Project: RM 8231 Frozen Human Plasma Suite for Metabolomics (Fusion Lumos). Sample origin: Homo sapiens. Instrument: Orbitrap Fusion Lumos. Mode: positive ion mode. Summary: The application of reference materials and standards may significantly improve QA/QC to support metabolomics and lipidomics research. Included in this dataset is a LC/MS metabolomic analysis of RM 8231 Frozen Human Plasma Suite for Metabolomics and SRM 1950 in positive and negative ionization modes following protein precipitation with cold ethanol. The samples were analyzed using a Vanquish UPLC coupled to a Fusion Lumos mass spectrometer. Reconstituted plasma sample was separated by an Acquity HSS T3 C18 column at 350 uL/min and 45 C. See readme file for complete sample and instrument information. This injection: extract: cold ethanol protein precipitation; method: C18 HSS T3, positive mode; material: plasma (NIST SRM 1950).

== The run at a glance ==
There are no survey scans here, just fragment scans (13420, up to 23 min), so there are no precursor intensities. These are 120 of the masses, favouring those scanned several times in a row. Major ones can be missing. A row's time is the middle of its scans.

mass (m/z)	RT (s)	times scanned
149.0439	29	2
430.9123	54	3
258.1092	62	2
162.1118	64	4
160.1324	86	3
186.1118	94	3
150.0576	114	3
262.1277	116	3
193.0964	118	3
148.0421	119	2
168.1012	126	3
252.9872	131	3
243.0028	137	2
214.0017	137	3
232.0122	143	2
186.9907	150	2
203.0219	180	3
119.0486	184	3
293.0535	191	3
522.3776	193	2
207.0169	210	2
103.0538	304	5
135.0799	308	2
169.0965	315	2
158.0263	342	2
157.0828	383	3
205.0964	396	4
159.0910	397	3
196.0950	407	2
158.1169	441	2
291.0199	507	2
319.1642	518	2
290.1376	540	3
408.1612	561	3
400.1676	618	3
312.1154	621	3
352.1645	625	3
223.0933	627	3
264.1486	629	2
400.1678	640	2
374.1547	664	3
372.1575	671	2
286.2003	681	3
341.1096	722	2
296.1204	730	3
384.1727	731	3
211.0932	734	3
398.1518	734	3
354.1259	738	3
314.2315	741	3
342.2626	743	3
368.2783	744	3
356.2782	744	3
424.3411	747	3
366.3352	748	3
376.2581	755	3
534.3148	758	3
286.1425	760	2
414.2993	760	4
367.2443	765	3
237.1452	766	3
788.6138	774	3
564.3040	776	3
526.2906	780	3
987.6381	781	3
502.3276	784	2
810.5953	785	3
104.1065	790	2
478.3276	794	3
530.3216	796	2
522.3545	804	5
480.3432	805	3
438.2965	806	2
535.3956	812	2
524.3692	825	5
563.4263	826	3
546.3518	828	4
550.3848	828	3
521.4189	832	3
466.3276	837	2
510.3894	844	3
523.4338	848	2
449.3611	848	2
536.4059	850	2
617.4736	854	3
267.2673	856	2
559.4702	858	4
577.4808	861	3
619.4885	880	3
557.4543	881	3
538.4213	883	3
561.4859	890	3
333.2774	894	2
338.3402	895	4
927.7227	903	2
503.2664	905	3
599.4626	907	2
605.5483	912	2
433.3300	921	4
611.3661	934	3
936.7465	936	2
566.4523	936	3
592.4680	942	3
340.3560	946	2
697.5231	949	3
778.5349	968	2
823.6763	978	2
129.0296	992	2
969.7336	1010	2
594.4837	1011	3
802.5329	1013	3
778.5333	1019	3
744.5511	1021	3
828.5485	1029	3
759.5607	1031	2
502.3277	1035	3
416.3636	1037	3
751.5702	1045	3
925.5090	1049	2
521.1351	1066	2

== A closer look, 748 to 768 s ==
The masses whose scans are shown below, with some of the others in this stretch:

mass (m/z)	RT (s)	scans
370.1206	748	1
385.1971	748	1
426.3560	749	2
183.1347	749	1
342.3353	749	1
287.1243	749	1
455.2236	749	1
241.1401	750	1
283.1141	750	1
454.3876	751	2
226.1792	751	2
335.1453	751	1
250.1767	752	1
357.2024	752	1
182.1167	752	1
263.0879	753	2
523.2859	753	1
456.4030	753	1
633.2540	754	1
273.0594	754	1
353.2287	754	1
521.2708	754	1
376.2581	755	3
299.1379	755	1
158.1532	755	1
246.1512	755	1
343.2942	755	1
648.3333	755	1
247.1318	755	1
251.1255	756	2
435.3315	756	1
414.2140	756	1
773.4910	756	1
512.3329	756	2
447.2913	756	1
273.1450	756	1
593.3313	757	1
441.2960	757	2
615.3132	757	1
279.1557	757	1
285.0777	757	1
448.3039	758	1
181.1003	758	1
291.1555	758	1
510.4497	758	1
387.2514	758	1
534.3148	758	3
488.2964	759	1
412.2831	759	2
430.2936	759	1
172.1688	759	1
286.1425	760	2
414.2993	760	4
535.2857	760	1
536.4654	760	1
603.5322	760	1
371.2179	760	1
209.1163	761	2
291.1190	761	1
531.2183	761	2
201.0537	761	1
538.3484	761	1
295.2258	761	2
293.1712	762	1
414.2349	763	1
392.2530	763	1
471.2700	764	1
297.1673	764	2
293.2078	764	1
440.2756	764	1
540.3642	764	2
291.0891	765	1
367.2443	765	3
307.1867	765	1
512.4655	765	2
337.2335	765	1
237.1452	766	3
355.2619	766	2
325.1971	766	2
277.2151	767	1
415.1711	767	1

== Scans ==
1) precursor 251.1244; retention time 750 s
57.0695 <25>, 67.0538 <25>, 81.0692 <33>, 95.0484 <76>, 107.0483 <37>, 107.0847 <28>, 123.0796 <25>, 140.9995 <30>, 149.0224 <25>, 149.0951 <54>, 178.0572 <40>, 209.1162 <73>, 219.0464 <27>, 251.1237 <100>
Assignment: Ion formula probably C12H20NaO4+. This spectrum alone may not be enough to confirm it.
Annotated peaks: 57.0695 C4H9+; 67.0538 C5H7+; 81.0692 C6H9+; 95.0484 C6H7O+; 107.0483 C7H7O+; 107.0847 C8H11+; 123.0796 C8H11O+; 149.0951 C10H13O+; 209.1162 C12H17O3+; 251.1237 precursor

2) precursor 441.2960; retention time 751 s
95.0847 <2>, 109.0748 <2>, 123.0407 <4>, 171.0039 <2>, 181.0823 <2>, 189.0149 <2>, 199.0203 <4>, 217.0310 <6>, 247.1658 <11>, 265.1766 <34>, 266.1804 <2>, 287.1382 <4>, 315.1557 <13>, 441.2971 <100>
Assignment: Likely formula C26H42O4 ([M+Na]+, ion C26H42NaO4+). Likely class: Benzene and substituted derivatives. This scan alone may not settle the call.
Annotated peaks: 95.0847 C7H11+; 123.0407 C5H8NaO2+; 181.0823 C8H14NaO3+; 189.0149 C8H6NaO4+; 247.1658 C14H24NaO2+; 265.1766 C14H26NaO3+; 315.1557 C17H24NaO4+; 441.2971 precursor
Possible structures for C26H42O4 [M+Na]+ (probability): Diisononyl phthalate, CC(C)CCCCCCOC(=O)c1ccccc1C(=O)OCCCCCCC(C)C (0.24); Bis(3,5,5-trimethylhexyl) phthalate, CC(CCOC(=O)c1ccccc1C(=O)OCCC(C)CC(C)(C)C)CC(C)(C)C (0.04); bis(2-ethylheptyl) benzene-1,2-dicarboxylate, CCCCCC(CC)COC(=O)c1ccccc1C(=O)OCC(CC)CCCCC (0.03); something else (0.69)

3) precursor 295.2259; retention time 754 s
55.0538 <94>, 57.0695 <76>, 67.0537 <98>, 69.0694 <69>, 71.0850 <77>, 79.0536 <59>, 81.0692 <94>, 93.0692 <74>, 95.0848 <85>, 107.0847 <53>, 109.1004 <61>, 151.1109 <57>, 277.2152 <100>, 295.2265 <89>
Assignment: Ion formula C18H31O3+; adduct and structure open.
Annotated peaks: 55.0538 C4H7+; 57.0695 C4H9+; 67.0537 C5H7+; 69.0694 C5H9+; 71.0850 C5H11+; 79.0536 C6H7+; 81.0692 C6H9+; 93.0692 C7H9+; 95.0848 C7H11+; 107.0847 C8H11+; 109.1004 C8H13+; 151.1109 C10H15O+; 277.2152 C18H29O2+ loss of H2O; 295.2265 precursor

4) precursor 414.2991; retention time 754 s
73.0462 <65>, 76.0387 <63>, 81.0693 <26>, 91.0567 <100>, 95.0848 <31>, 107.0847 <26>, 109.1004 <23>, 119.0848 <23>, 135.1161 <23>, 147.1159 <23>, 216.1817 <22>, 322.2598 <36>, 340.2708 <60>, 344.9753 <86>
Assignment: Ion formula C26H40NO3+; adduct and structure open.
Annotated peaks: 76.0387 C2H6NO2+; 81.0693 C6H9+; 95.0848 C7H11+; 107.0847 C8H11+; 109.1004 C8H13+; 119.0848 C9H11+; 135.1161 C10H15+; 147.1159 C11H15+

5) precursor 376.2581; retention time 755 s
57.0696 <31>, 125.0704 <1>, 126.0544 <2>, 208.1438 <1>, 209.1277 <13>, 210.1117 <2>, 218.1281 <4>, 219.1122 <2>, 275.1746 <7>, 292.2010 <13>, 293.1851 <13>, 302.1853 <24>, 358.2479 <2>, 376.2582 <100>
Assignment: Likely CC(C)(C)C(=O)Nc1cc(NC(=O)C(C)(C)C)cc(NC(=O)C(C)(C)C)c1 (C21H33N3O3, [M+H]+). Likely class: Benzene and substituted derivatives.
Annotated peaks: 57.0696 C4H9+ from *C(C)(C)C; 125.0704 C6H9N2O+; 126.0544 C6H8NO2+; 208.1438 C11H18N3O+; 209.1277 C11H17N2O2+; 210.1117 C11H16NO3+; 218.1281 C12H16N3O+; 219.1122 C12H15N2O2+; 275.1746 C16H23N2O2+ from *c1cc(NC(=O)C(C)(C)C)cc(NC(=O)C(C)(C)C)c1; 293.1851 C16H25N2O3+ loss of C5H9N; 376.2582 precursor
Possible structures for C21H33N3O3 [M+H]+ (probability): CC(C)(C)C(=O)Nc1cc(NC(=O)C(C)(C)C)cc(NC(=O)C(C)(C)C)c1 (0.75); something else (0.25)

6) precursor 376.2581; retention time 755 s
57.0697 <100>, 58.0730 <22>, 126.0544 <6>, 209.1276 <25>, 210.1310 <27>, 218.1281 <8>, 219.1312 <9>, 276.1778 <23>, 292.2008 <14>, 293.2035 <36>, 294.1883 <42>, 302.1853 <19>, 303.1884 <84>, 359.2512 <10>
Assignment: Tentatively CC(C)(C)C(=O)Nc1cc(NC(=O)C(C)(C)C)cc(NC(=O)C(C)(C)C)c1 (C21H33N3O3, [M+H]+). Some main peaks are unassigned, so the spectrum may be mixed.

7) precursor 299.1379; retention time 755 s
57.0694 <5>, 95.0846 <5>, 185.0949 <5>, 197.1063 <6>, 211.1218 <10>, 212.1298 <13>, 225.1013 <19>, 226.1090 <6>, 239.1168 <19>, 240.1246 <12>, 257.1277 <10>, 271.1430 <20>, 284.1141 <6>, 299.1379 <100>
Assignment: Ion formula C17H19N2O3+; adduct and structure open.
Annotated peaks: 57.0694 C4H9+; 95.0846 C7H11+; 185.0949 C13H13O+; 197.1063 C13H13N2+; 211.1218 C14H15N2+ loss of C3H4O3; 212.1298 C14H16N2+•; 225.1013 C14H13N2O+ loss of C3H6O2; 226.1090 C14H14N2O+•; 239.1168 C15H15N2O+ loss of C2H4O2; 240.1246 C15H16N2O+•; 271.1430 C16H19N2O2+ loss of CO; 284.1141 C16H16N2O3+•; 299.1379 precursor

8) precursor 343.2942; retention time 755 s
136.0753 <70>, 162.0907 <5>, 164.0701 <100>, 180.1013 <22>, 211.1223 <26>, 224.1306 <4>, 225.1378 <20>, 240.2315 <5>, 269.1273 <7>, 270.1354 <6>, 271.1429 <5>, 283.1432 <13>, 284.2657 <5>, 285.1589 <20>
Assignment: Ion formula C19H39N2O3+; adduct and structure open. This scan alone may not settle the call.

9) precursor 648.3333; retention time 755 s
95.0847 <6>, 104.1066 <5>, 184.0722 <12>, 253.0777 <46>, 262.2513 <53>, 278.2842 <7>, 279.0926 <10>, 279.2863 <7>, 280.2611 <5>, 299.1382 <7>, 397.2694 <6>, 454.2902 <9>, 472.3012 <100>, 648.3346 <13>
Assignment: Likely formula C32H51NO11 ([M+Na]+, ion C32H51NNaO11+). Likely class: Steroids and steroid derivatives. This scan alone may not settle the call.
Annotated peaks: 95.0847 C7H11+; 104.1066 C5H14NO+; 262.2513 C18H32N+; 280.2611 C18H34NO+; 397.2694 C24H38NaO3+; 454.2902 C26H41NNaO4+; 472.3012 C26H43NNaO5+; 648.3346 precursor
Possible structures for C32H51NO11 [M+Na]+ (probability): CC(CCC(=O)NCC(=O)O)C1CCC2C3CCC4CC(OC5OC(C(=O)O)C(O)C(O)C5O)CCC4(C)C3CC(O)C12C (in silico) (0.07); Glycochenodeoxycholic acid 3-glucuronide, CC(CCC(=O)NCC(=O)O)C1CCC2C3C(O)CC4CC(OC5OC(C(=O)O)C(O)C(O)C5O)CCC4(C)C3CCC12C (0.06); something else (0.87)

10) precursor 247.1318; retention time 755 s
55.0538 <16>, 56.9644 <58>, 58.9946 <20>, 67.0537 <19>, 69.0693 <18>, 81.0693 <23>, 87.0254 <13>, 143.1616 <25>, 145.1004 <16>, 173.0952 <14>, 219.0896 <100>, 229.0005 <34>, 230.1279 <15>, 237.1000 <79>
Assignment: Ion formula probably C15H19O3+. Some main peaks are unassigned, so the spectrum may be mixed.

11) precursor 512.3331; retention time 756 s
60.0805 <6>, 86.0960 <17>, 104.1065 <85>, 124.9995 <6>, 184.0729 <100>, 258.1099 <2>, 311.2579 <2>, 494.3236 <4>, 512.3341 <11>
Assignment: A weak lead: LPC 16:0;O, C24H50NO8P, [M+H]+.
Annotated peaks: 60.0805 C3H10N+; 86.0960 C5H12N+; 104.1065 C5H14NO+; 124.9995 C2H6O4P+; 184.0729 C5H15NO4P+; 512.3341 precursor

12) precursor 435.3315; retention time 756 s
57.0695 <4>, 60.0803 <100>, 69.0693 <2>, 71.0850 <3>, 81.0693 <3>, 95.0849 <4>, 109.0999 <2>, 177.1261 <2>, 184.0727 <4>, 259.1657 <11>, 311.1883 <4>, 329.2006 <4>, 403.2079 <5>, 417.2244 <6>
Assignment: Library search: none. Candidate ion formulas, none certain: C24H43N4O3+, score 0.22. Small ions: 60.0803 C3H10N+.

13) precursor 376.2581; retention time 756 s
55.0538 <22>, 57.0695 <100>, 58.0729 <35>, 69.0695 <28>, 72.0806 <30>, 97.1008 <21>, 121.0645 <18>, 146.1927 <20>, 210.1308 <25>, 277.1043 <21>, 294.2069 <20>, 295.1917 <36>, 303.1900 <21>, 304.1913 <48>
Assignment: Likely formula C21H33N3O3 ([M+H]+, ion C21H34N3O3+). This scan alone may not settle the call.
Annotated peaks: 55.0538 C4H7+; 57.0695 C4H9+; 69.0695 C5H9+; 72.0806 C4H10N+; 97.1008 C7H13+; 121.0645 C8H9O+; 294.2069 C20H26N2+•; 295.1917 C20H25NO+•; 304.1913 C21H24N2+•
Possible structures for C21H33N3O3 [M+H]+ (probability): CC(C)(C)C(=O)Nc1cc(NC(=O)C(C)(C)C)cc(NC(=O)C(C)(C)C)c1 (0.42); CC(C)(C)C(=O)Nc1ccc(NC(=O)C(C)(C)C)c(NC(=O)C(C)(C)C)c1 (0.05); CC(C)(C)C(=O)Nc1cccc(NC(=O)C(C)(C)C)c1NC(=O)C(C)(C)C (0.04); CC(C)CC(=O)Nc1cc(NC(=O)C(C)(C)C)cc(NC(=O)C(C)(C)C)c1 (0.04); N-[3,5-bis(2-methylbutanoylamino)phenyl]-2-methylbutanamide, CCC(C)C(=O)Nc1cc(NC(=O)C(C)CC)cc(NC(=O)C(C)CC)c1 (0.03); something else (0.42)

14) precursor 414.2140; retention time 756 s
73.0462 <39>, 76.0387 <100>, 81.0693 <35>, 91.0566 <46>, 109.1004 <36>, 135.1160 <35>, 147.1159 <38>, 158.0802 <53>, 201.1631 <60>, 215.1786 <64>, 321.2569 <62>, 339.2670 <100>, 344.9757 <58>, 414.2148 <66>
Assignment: Appears at about the same time as scan 5, and together they fit one molecule, C21H33N3O3, as [M+H]+ there and [M+K]+ here. That would make the ion C21H33KN3O3+.
Annotated peaks: 76.0387 C2H6NO2+; 81.0693 C6H9+; 109.1004 C8H13+; 135.1160 C10H15+; 147.1159 C11H15+; 158.0802 C7H12NO3+; 201.1631 C15H21+; 215.1786 C16H23+; 414.2148 precursor

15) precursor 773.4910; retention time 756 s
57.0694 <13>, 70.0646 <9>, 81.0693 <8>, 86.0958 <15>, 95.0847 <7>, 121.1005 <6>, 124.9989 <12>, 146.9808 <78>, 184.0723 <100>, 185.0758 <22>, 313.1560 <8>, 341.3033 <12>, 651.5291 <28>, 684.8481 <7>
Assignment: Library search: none. No formula scored well. Small ions: 121.1005 C9H13+, 95.0847 C7H11+, 86.0958 C5H12N+, 81.0693 C6H9+, 70.0646 C4H8N+, 57.0694 C4H9+.

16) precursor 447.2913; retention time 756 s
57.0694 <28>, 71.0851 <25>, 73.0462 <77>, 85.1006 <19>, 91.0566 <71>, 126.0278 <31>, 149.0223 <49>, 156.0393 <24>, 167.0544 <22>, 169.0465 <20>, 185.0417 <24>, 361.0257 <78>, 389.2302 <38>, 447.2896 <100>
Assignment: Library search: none. No formula scored well. Small ions: 85.1006 C6H13+, 71.0851 C5H11+, 57.0694 C4H9+.

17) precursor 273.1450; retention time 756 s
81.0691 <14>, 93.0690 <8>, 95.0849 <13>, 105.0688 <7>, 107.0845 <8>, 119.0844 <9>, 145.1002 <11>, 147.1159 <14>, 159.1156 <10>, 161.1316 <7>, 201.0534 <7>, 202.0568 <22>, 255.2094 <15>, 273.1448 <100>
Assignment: Ion formula probably C15H22NaO3+. This spectrum alone may not be enough to confirm it.
Annotated peaks: 81.0691 C6H9+; 93.0690 C7H9+; 95.0849 C7H11+; 105.0688 C8H9+; 107.0845 C8H11+; 119.0844 C9H11+; 145.1002 C11H13+; 147.1159 C11H15+; 159.1156 C12H15+; 161.1316 C12H17+; 273.1448 precursor

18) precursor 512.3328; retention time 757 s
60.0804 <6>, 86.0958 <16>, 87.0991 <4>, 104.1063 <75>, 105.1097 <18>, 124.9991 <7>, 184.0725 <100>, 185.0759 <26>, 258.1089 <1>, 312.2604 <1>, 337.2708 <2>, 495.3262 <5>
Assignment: A weak lead: LPC 16:0;O, C24H50NO8P, [M+H]+.
Annotated peaks: 60.0804 C3H10N+; 86.0958 C5H12N+; 104.1063 C5H14NO+; 124.9991 C2H6O4P+; 184.0725 C5H15NO4P+

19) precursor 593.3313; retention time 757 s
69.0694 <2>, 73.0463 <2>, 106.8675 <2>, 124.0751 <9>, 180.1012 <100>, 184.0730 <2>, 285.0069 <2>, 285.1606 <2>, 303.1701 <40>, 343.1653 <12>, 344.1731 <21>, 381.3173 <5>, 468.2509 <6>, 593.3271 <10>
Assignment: Tentatively Urobilinogen, CCC1=C(C)C(Cc2[nH]c(Cc3[nH]c(CC4NC(=O)C(C)=C4CC)c(C)c3CCC(=O)O)c(CCC(=O)O)c2C)NC1=O (C33H44N4O6, [M+H]+). Likely class: Tetrapyrroles and derivatives.
Annotated peaks: 124.0751 C7H10NO+; 180.1012 C10H14NO2+; 303.1701 C20H21N3+•; 343.1653 C22H21N3O+•; 344.1731 C22H22N3O+; 468.2509 C31H34NO3+; 593.3271 precursor
Possible structures for C33H44N4O6 [M+H]+ (probability): Urobilinogen, CCC1=C(C)C(Cc2[nH]c(Cc3[nH]c(CC4NC(=O)C(C)=C4CC)c(C)c3CCC(=O)O)c(CCC(=O)O)c2C)NC1=O (0.69); CCC1=C(C)C(Cc2[nH]c(Cc3[nH]c(CC4NC(=O)C(CC)=C4C)c(C)c3CCC(=O)O)c(CCC(=O)O)c2C)NC1=O (0.06); something else (0.25)

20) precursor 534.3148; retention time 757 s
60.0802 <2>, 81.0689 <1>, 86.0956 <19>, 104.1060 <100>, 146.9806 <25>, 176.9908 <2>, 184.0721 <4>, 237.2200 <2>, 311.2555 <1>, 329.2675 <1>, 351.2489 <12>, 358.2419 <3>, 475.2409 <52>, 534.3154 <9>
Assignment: Comes out with scan 11, and the two masses fit one molecule, C24H50NO8P, as [M+H]+ there and [M+Na]+ here. A weak lead: LPC 16:0;O, C24H50NO8P, [M+Na]+.
Annotated peaks: 86.0956 C5H12N+; 104.1060 C5H14NO+; 146.9806 C2H5NaO4P+; 351.2489 C19H36NaO4+; 475.2409 C21H41NaO8P+ loss of C3H9N; 534.3154 precursor

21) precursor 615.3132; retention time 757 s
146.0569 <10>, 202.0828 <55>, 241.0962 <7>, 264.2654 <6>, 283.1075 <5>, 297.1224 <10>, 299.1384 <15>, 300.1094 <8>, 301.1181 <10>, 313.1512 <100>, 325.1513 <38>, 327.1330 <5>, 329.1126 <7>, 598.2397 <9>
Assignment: Appears at about the same time as scan 19, and together they fit one molecule, C33H44N4O6, as [M+H]+ there and [M+Na]+ here. Likely Urobilinogen, CCC1=C(C)C(Cc2[nH]c(Cc3[nH]c(CC4NC(=O)C(C)=C4CC)c(C)c3CCC(=O)O)c(CCC(=O)O)c2C)NC1=O (C33H44N4O6, [M+Na]+). Likely class: Tetrapyrroles and derivatives.
Annotated peaks: 146.0569 C7H9NNaO+; 202.0828 C10H13NNaO2+; 264.2654 C16H35NNa+; 283.1075 C19H16NaO+; 299.1384 C20H20NaO+; 300.1094 C17H15N3NaO+; 301.1181 C19H18NaO2+; 313.1512 C16H22N2NaO3+; 325.1513 C19H21N2O3+; 327.1330 C21H20NaO2+; 329.1126 C20H18NaO3+
Possible structures for C33H44N4O6 [M+Na]+ (probability): Urobilinogen, CCC1=C(C)C(Cc2[nH]c(Cc3[nH]c(CC4NC(=O)C(C)=C4CC)c(C)c3CCC(=O)O)c(CCC(=O)O)c2C)NC1=O (0.70); CCC1=C(C)C(Cc2[nH]c(Cc3[nH]c(CC4NC(=O)C(CC)=C4C)c(C)c3CCC(=O)O)c(CCC(=O)O)c2C)NC1=O (0.08); something else (0.22)

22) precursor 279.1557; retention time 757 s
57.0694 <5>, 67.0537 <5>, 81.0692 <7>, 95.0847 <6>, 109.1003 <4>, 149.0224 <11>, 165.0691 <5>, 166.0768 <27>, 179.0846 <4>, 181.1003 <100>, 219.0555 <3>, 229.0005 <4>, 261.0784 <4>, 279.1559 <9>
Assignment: Ion formula probably C16H23O4+.
Annotated peaks: 57.0694 C4H9+; 67.0537 C5H7+; 81.0692 C6H9+; 95.0847 C7H11+; 149.0224 C8H5O3+; 165.0691 C13H9+; 166.0768 C13H10+•; 181.1003 C14H13+; 279.1559 precursor

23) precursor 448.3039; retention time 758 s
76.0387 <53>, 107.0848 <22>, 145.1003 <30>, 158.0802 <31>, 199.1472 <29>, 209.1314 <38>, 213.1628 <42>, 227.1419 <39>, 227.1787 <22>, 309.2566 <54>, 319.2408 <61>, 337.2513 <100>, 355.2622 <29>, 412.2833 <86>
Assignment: Neutral formula C26H43NO6 ([M+H-H2O]+); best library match glycocholic acid, SMILES C(=O)(O)CNC(=O)CCC(C)C1CCC2C3C(O)CC4CC(O)CCC4(C)C3CC(O)C12C. Class: Lipids and lipid-like molecules > Steroids and steroid derivatives.
Annotated peaks: 76.0387 C2H6NO2+; 107.0848 C8H11+; 145.1003 C11H13+; 158.0802 C7H12NO3+ from *C(C)CCC(=O)NCC(=O)O; 199.1472 C15H19+; 209.1314 C16H17+; 213.1628 C16H21+; 227.1419 C16H19O+; 227.1787 C17H23+; 309.2566 C23H33+; 319.2408 C24H31+; 337.2513 C24H33O+; 412.2833 C26H38NO3+ loss of 2 H2O

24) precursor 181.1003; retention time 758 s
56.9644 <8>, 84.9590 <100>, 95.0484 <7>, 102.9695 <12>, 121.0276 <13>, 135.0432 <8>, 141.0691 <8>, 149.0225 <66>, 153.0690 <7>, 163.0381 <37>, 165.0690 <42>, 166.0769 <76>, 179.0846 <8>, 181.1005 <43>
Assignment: Ion formula probably C14H13+. Some main peaks are unassigned, so the spectrum may be mixed.

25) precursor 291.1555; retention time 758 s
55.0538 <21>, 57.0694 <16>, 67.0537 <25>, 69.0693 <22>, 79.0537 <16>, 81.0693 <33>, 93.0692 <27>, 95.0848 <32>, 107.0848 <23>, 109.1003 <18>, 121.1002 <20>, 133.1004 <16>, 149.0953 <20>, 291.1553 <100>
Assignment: Likely formula C15H24O4 ([M+Na]+, ion C15H24NaO4+).
Annotated peaks: 55.0538 C4H7+; 57.0694 C4H9+; 67.0537 C5H7+; 69.0693 C5H9+; 79.0537 C6H7+; 81.0693 C6H9+; 93.0692 C7H9+; 95.0848 C7H11+; 107.0848 C8H11+; 109.1003 C8H13+; 121.1002 C9H13+; 133.1004 C10H13+; 149.0953 C10H13O+; 291.1553 precursor

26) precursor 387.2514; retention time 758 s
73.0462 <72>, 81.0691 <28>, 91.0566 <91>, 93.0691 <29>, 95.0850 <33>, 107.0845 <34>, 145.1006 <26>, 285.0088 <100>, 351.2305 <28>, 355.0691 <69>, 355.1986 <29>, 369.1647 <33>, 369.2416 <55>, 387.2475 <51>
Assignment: Ion formula probably C24H35O4+.

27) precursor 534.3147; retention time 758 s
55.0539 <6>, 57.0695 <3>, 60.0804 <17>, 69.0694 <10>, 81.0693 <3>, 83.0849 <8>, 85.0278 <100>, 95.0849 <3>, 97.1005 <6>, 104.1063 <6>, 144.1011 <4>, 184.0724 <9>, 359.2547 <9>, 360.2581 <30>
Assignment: Elutes with scan 11, and the two masses fit one molecule, C24H50NO8P, as [M+H]+ there and [M+Na]+ here. A weak lead: LPC 16:0;O, C24H50NO8P, [M+Na]+. This ion alone may not settle the call.
Annotated peaks: 55.0539 C4H7+; 60.0804 C3H10N+; 69.0694 C5H9+; 83.0849 C6H11+; 85.0278 C4H5O2+; 97.1005 C7H13+; 104.1063 C5H14NO+; 144.1011 C7H14NO2+; 359.2547 C23H35O3+

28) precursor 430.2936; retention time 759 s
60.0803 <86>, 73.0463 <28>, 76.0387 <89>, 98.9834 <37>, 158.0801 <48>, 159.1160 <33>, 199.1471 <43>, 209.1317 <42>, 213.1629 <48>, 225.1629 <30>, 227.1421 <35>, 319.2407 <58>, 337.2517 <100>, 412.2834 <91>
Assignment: Comes out with scan 23, and together they fit one molecule, C26H43NO6, as [M+H-H2O]+ there and [M+H-2H2O]+ here. That would make the ion C26H40NO4+.
Annotated peaks: 60.0803 C3H10N+; 76.0387 C2H6NO2+; 158.0801 C7H12NO3+; 159.1160 C12H15+; 199.1471 C15H19+; 209.1317 C16H17+; 213.1629 C16H21+; 225.1629 C17H21+; 227.1421 C16H19O+; 319.2407 C24H31+; 412.2834 C26H38NO3+ loss of H2O

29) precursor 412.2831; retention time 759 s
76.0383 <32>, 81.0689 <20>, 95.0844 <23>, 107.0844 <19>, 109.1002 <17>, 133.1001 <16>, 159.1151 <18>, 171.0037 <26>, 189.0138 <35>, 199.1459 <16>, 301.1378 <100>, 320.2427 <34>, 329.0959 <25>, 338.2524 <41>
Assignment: Ion formula probably C26H38NO3+. Some main peaks are unassigned, so the spectrum may be mixed.

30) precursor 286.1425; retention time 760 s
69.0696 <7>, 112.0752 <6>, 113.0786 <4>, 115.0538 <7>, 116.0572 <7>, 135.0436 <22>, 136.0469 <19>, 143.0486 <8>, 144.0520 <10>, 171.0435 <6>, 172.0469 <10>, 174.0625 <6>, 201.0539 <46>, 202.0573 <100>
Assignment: Ion formula C17H20NO3+; adduct and structure open. Some main peaks are unassigned, so the spectrum may be mixed.

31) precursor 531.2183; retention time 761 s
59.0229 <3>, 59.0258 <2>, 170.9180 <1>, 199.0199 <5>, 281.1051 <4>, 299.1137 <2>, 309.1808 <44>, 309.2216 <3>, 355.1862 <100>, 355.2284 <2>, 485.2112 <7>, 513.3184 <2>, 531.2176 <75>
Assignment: Likely formula C26H36O10 ([M+Na]+, ion C26H36NaO10+).
Annotated peaks: 199.0199 C6H8NaO6+; 309.1808 C19H26NaO2+; 355.1862 C20H28NaO4+; 485.2112 C25H34NaO8+ loss of CH2O2; 531.2176 precursor

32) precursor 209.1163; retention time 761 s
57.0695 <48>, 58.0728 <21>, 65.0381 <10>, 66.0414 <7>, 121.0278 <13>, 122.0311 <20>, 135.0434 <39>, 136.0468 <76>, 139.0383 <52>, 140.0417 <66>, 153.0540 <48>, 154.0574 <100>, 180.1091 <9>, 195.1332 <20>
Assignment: Ion formula probably C12H17O3+. Some main peaks are unassigned, so the spectrum may be mixed.

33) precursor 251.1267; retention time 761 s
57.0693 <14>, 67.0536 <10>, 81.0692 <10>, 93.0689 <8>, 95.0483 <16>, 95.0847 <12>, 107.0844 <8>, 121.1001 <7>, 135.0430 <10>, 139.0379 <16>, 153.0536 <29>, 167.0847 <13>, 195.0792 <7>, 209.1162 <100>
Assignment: Likely formula C14H18O4 ([M+H]+, ion C14H19O4+).
Annotated peaks: 57.0693 C4H9+; 67.0536 C5H7+; 81.0692 C6H9+; 93.0689 C7H9+; 95.0483 C6H7O+; 95.0847 C7H11+; 107.0844 C8H11+; 121.1001 C9H13+; 135.0430 C8H7O2+; 139.0379 C7H7O3+; 153.0536 C8H9O3+ loss of C6H10O; 167.0847 C13H11+; 209.1162 C12H17O3+ loss of C2H2O

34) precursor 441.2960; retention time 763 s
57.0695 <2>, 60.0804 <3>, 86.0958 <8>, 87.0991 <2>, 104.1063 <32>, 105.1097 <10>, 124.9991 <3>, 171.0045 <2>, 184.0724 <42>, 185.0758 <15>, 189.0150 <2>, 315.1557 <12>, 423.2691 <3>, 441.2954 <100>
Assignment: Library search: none. No formula scored well. Small ions: 104.1063 C5H14NO+, 86.0958 C5H12N+, 60.0804 C3H10N+. Possible markers: 104.1063 (choline).

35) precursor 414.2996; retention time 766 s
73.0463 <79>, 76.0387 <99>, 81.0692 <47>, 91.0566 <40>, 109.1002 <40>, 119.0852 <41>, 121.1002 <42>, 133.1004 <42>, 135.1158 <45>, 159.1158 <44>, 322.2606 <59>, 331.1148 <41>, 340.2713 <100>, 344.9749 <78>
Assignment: Ion formula C26H40NO3+; adduct and structure open.
Annotated peaks: 76.0387 C2H6NO2+; 81.0692 C6H9+; 109.1002 C8H13+; 119.0852 C9H11+; 121.1002 C9H13+; 133.1004 C10H13+; 135.1158 C10H15+; 159.1158 C12H15+

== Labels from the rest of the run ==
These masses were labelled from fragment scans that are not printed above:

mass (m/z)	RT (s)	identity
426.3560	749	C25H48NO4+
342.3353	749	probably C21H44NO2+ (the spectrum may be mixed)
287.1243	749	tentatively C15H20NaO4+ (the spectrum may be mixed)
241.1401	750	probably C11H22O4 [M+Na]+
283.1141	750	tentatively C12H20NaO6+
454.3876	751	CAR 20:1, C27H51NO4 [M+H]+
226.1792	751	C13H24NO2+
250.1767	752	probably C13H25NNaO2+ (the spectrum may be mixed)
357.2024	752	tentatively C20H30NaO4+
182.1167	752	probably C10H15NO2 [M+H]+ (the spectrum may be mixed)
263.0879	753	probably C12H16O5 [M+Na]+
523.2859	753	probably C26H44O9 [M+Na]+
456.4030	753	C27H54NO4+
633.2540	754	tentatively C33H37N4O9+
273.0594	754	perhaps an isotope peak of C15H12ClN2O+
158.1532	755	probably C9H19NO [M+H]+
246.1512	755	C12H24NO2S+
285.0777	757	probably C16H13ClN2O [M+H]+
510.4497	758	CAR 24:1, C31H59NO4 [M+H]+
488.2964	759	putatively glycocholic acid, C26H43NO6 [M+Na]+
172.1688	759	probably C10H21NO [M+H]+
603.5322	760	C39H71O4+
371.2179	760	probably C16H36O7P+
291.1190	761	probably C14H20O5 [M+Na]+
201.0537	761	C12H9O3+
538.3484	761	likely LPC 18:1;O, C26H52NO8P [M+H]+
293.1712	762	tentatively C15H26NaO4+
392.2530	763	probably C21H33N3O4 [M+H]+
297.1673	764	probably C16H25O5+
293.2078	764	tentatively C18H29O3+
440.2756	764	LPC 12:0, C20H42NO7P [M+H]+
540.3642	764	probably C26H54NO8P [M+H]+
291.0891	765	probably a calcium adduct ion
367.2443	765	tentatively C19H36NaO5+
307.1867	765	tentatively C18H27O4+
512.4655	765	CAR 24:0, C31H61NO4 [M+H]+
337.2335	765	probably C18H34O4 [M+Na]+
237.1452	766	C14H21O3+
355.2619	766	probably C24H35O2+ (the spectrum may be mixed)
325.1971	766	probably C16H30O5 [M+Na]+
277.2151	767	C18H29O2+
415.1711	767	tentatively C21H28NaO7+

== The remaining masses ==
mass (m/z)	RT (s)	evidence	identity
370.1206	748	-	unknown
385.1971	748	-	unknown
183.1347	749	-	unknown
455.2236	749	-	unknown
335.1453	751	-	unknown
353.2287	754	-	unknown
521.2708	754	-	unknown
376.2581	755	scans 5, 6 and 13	likely CC(C)(C)C(=O)Nc1cc(NC(=O)C(C)(C)C)cc(NC(=O)C(C)(C)C)c1, C21H33N3O3 [M+H]+, usually a lab contaminant
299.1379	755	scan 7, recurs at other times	C17H19N2O3+ (perhaps background, or a peak's tail)
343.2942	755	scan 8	probably C19H39N2O3+
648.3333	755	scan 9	probably C32H51NO11 [M+Na]+
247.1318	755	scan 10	tentatively C15H19O3+ (the spectrum may be mixed)
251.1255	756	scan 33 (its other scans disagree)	probably C14H18O4 [M+H]+
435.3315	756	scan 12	unknown
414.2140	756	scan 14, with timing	probably [M+K]+ of the molecule that gives 376.2581 (C21H33N3O3), usually a lab contaminant
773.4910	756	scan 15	unknown
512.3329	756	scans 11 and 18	tentatively LPC 16:0;O, C24H50NO8P [M+H]+
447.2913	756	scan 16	unknown
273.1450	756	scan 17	tentatively C15H22NaO3+
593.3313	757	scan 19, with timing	probably [M+H]+ of the molecule that gives 615.3132 (likely Urobilinogen)
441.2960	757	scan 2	probably C26H42O4 [M+Na]+
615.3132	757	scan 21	likely Urobilinogen, C33H44N4O6 [M+Na]+
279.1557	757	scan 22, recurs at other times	tentatively C16H23O4+ (perhaps background, or a peak's tail)
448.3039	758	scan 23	putatively glycocholic acid, C26H43NO6 [M+H-H2O]+
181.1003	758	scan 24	tentatively C14H13+ (the spectrum may be mixed)
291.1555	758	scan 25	probably C15H24O4 [M+Na]+
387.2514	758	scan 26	tentatively C24H35O4+
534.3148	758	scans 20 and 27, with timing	probably [M+Na]+ of the molecule that gives 512.3329 (tentatively LPC 16:0;O)
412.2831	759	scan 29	tentatively C26H38NO3+ (the spectrum may be mixed)
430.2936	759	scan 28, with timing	probably [M+H-2H2O]+ of the molecule that gives 448.3039 (putatively glycocholic acid)
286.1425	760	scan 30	probably C17H20NO3+ (the spectrum may be mixed)
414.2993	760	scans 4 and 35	C26H40NO3+
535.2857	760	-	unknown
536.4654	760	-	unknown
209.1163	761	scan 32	tentatively C12H17O3+ (the spectrum may be mixed)
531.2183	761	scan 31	probably C26H36O10 [M+Na]+
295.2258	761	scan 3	C18H31O3+
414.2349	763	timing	probably [M+Na]+ of the molecule that gives 392.2530 (C21H33N3O4)
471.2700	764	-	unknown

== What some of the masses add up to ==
- At 755 s, 2 masses probably come from one molecule, likely CC(C)(C)C(=O)Nc1cc(NC(=O)C(C)(C)C)cc(NC(=O)C(C)(C)C)c1 (C21H33N3O3), usually a lab contaminant: 376.2581 [M+H]+ and 414.2140 [M+K]+.
- At 756 s, 2 masses probably come from one molecule, tentatively LPC 16:0;O (C24H50NO8P): 512.3329 [M+H]+ and 534.3148 [M+Na]+.
- At 757 s, 2 masses probably come from one molecule, likely Urobilinogen (C33H44N4O6): 615.3132 [M+Na]+ and 593.3313 [M+H]+.
- At 758 s, 2 masses probably come from one molecule, putatively glycocholic acid (C26H43NO6): 448.3039 [M+H-H2O]+ and 430.2936 [M+H-2H2O]+.
- At 763 s, 2 masses probably come from one molecule, C21H33N3O4: 392.2530 [M+H]+ and 414.2349 [M+Na]+.